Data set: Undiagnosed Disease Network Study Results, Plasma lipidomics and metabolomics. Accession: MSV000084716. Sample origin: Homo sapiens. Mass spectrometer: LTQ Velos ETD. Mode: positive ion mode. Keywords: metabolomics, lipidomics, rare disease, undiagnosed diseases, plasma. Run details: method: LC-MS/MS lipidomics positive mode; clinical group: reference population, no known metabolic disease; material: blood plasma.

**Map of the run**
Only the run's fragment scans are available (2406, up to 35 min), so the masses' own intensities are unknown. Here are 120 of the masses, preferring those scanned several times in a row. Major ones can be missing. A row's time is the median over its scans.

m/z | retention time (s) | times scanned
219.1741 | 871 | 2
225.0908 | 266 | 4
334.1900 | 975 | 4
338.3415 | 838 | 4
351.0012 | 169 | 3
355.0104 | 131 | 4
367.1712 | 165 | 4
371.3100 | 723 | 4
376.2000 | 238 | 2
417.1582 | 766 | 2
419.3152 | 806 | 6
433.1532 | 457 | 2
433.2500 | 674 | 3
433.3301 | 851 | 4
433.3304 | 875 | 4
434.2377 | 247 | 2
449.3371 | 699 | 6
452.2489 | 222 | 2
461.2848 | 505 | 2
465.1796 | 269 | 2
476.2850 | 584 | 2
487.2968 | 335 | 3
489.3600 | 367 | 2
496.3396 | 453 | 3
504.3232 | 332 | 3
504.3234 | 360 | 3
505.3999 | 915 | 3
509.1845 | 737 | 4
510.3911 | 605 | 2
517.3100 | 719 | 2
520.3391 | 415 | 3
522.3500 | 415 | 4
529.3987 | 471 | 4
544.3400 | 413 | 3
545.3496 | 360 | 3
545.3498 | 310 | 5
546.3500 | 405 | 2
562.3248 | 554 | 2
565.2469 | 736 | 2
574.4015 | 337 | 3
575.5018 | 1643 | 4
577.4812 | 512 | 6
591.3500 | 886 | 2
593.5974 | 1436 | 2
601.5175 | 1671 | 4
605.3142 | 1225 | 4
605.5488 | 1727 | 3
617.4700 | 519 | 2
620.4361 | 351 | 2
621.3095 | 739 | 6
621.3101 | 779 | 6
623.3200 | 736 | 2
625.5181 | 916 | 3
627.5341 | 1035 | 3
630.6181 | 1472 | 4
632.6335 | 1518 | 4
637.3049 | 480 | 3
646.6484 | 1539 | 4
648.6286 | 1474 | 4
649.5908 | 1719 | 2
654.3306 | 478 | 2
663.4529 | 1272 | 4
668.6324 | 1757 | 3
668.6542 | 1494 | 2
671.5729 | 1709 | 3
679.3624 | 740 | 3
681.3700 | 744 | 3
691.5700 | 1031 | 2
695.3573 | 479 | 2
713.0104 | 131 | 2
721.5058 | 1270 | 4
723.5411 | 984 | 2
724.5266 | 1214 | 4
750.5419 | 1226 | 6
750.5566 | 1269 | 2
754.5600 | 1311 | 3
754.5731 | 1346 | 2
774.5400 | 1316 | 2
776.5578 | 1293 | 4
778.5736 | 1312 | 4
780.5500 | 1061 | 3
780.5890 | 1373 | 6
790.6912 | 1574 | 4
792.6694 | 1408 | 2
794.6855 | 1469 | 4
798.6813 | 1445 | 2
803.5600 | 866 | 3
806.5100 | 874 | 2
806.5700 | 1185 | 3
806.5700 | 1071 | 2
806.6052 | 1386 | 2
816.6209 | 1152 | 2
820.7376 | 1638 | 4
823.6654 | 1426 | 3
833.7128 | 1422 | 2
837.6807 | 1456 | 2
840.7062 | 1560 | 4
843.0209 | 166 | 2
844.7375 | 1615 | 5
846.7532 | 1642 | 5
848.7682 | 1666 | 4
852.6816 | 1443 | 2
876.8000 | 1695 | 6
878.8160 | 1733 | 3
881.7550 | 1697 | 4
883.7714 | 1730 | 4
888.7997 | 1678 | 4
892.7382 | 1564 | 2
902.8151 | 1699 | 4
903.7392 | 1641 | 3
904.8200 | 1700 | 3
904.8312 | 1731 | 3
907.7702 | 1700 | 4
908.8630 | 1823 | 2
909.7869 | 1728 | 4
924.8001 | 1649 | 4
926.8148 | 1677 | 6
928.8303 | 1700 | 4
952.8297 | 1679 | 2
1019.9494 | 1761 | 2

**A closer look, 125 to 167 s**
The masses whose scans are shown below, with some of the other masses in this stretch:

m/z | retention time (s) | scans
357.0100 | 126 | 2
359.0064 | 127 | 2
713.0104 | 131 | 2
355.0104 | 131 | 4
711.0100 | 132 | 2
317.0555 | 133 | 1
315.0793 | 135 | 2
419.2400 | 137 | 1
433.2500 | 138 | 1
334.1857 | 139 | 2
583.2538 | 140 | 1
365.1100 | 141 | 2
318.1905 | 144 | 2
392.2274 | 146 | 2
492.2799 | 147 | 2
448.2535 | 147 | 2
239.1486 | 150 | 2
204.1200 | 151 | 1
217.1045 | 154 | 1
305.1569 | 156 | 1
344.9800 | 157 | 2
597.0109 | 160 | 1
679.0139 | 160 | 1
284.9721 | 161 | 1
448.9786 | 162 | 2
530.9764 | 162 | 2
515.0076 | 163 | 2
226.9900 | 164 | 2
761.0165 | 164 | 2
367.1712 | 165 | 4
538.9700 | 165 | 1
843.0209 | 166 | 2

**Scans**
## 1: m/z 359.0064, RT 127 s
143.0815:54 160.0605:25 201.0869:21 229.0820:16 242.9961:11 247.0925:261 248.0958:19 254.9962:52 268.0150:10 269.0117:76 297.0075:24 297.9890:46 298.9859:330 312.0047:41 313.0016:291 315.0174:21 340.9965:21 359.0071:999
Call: Precursor loses CH2O2 to 313.0016, C2H4O2 to 298.9859. Low-mass fragments fit 143.0815 C6H11N2O2+.

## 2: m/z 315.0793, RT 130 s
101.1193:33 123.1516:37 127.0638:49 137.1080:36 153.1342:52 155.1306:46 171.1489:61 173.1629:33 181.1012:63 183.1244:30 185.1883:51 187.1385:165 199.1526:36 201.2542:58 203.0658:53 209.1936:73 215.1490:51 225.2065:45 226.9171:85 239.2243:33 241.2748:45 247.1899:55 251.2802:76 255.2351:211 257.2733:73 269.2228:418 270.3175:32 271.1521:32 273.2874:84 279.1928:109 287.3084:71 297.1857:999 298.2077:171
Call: Composition C10H16N2NaO8+; not identified further. Another ion of the same compound would help confirm this.

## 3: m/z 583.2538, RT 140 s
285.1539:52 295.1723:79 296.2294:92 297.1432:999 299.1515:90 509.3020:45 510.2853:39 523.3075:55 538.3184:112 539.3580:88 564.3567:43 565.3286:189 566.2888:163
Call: Ion formula probably C33H35N4O6+. This scan alone may not settle the call.

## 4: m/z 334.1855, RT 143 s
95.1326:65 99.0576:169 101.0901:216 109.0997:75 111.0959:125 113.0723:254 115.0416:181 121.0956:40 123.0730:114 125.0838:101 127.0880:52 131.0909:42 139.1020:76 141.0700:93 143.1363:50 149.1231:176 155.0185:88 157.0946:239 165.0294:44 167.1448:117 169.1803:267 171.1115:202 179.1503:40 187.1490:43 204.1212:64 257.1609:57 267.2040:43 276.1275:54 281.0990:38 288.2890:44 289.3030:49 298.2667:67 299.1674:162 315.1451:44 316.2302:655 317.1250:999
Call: Composition C15H28NO7+; not identified further. This scan alone may not settle the call. Some main peaks are unassigned, so the spectrum may be mixed.

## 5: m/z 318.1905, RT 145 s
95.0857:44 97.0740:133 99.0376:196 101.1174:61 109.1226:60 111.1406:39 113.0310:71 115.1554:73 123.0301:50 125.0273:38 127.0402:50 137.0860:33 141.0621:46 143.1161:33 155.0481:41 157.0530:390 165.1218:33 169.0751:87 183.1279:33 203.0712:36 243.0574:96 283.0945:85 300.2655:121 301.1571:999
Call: Composition C15H28NO6+; not identified further. This scan alone may not settle the call. Some main peaks are unassigned, so the spectrum may be mixed.

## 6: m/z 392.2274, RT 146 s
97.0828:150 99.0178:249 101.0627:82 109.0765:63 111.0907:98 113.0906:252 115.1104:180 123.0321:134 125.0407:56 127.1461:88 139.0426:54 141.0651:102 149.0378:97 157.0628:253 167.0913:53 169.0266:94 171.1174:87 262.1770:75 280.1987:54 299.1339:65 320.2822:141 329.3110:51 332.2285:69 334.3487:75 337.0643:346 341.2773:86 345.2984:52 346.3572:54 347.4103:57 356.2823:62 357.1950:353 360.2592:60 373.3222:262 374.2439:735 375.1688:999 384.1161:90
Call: Ion formula probably C18H34NO8+. This scan alone may not settle the call. Some main peaks are unassigned, so the spectrum may be mixed.

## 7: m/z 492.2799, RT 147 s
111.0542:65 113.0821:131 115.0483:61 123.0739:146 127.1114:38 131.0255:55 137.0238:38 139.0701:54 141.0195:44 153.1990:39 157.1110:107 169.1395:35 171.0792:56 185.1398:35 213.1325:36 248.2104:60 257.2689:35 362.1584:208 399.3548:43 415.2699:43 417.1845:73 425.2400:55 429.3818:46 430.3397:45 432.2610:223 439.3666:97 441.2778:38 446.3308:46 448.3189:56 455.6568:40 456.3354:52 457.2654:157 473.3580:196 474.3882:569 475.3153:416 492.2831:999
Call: Composition C23H42NO10+; not identified further. This scan alone may not settle the call.

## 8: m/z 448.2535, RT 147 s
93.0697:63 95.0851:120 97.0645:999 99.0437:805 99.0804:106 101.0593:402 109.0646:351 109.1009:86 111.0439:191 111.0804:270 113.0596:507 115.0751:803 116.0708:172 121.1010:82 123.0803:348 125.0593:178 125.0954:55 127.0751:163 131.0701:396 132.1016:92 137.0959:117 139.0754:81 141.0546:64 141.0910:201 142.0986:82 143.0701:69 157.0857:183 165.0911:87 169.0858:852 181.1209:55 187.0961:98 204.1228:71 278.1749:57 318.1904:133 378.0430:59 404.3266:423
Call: Ion formula probably C21H38NO9+. Confidence 0.59.
Assigned peaks: 93.0697: C7H9+; 95.0851: C7H11+; 97.0645: C6H9O+; 99.0437: C5H7O2+; 99.0804: C6H11O+; 101.0593: C5H9O2+; 109.0646: C7H9O+; 109.1009: C8H13+; 111.0439: C6H7O2+; 111.0804: C7H11O+; 113.0596: C6H9O2+; 115.0751: C6H11O2+; 121.1010: C9H13+; 123.0803: C8H11O+; 125.0593: C7H9O2+; 125.0954: C8H13O+; 127.0751: C7H11O2+; 131.0701: C6H11O3+; 137.0959: C9H13O+; 139.0754: C8H11O2+; 141.0546: C7H9O3+; 141.0910: C8H13O2+; 143.0701: C7H11O3+; 157.0857: C8H13O3+; 165.0911: C10H13O2+; 169.0858: C9H13O3+; 187.0961: C9H15O4+; 204.1228: C9H18NO4+; 318.1904: C15H28NO6+ loss of C6H10O3

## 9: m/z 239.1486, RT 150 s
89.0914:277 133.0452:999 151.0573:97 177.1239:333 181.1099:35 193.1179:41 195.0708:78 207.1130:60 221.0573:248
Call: Composition C10H23O6+; not identified further. This scan alone may not settle the call. Some main peaks are unassigned, so the spectrum may be mixed.

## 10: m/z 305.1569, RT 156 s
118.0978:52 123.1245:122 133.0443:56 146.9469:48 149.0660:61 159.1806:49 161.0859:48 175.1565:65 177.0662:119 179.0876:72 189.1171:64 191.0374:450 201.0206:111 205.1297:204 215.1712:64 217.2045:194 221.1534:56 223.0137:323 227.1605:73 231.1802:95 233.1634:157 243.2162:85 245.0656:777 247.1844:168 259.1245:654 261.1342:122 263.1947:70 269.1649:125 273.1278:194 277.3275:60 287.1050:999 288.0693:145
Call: Composition C12H26NaO7+; not identified further. Another ion of the same compound would help confirm this.

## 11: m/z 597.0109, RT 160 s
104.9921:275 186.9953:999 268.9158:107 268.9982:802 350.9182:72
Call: Probably not a sample metabolite as such: salt cluster ion, C14H21O14Na8+. Confidence 0.94.

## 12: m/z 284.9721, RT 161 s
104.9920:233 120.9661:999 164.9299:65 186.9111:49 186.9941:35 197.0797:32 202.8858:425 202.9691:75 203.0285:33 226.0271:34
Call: Reads as inorganic or metal-containing ion. Confidence 0.80.

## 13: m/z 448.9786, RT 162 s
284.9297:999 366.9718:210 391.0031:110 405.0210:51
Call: Reads as inorganic or metal-containing ion. This scan alone may not settle the call. Confidence 0.78.

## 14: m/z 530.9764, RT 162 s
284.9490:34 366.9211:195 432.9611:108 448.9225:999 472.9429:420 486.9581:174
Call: Reads as inorganic or metal-containing ion. Confidence 0.65.

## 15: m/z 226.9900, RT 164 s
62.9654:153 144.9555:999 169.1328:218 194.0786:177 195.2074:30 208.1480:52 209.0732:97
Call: Reads as inorganic or metal-containing ion. This scan alone may not settle the call. Confidence 0.78.

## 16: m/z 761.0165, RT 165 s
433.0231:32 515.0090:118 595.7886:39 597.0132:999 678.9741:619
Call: Probably not a sample metabolite as such: salt cluster ion, C18H27O18Na10+. This scan alone may not settle the call. Confidence 0.84.

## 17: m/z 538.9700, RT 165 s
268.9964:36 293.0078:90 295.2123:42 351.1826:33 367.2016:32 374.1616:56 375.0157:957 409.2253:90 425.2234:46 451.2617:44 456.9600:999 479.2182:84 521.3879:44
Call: Reads as inorganic or metal-containing ion. This scan alone may not settle the call. Confidence 0.78.

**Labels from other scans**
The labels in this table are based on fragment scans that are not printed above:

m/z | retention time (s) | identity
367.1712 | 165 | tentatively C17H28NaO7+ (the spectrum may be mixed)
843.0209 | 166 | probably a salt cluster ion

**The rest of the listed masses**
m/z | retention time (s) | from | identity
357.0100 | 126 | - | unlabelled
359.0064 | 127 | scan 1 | unlabelled
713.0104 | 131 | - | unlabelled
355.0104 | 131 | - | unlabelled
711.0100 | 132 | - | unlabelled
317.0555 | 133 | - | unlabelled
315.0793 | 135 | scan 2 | probably C10H16N2NaO8+
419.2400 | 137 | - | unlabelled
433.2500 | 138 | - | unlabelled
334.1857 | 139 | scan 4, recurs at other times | probably C15H28NO7+ (the spectrum may be mixed) (perhaps background, or a peak's tail)
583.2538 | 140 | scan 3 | tentatively C33H35N4O6+
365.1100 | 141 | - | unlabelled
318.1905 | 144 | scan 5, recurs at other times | probably C15H28NO6+ (the spectrum may be mixed) (perhaps background, or a peak's tail)
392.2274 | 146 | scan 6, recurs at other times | tentatively C18H34NO8+ (the spectrum may be mixed) (perhaps background, or a peak's tail)
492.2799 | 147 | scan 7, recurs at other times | probably C23H42NO10+ (perhaps background, or a peak's tail)
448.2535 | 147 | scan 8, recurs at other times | tentatively C21H38NO9+ (perhaps background, or a peak's tail)
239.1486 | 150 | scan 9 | probably C10H23O6+ (the spectrum may be mixed)
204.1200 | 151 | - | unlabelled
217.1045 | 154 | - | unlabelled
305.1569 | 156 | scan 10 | probably C12H26NaO7+
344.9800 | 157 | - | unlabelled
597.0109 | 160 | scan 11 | probably a salt cluster ion
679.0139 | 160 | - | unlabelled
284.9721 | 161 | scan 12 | probably an inorganic or metal-containing ion
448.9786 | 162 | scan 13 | probably an inorganic or metal-containing ion
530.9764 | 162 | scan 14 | probably an inorganic or metal-containing ion
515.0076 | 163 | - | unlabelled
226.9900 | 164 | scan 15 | probably an inorganic or metal-containing ion
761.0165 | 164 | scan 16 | probably a salt cluster ion
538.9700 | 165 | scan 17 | probably an inorganic or metal-containing ion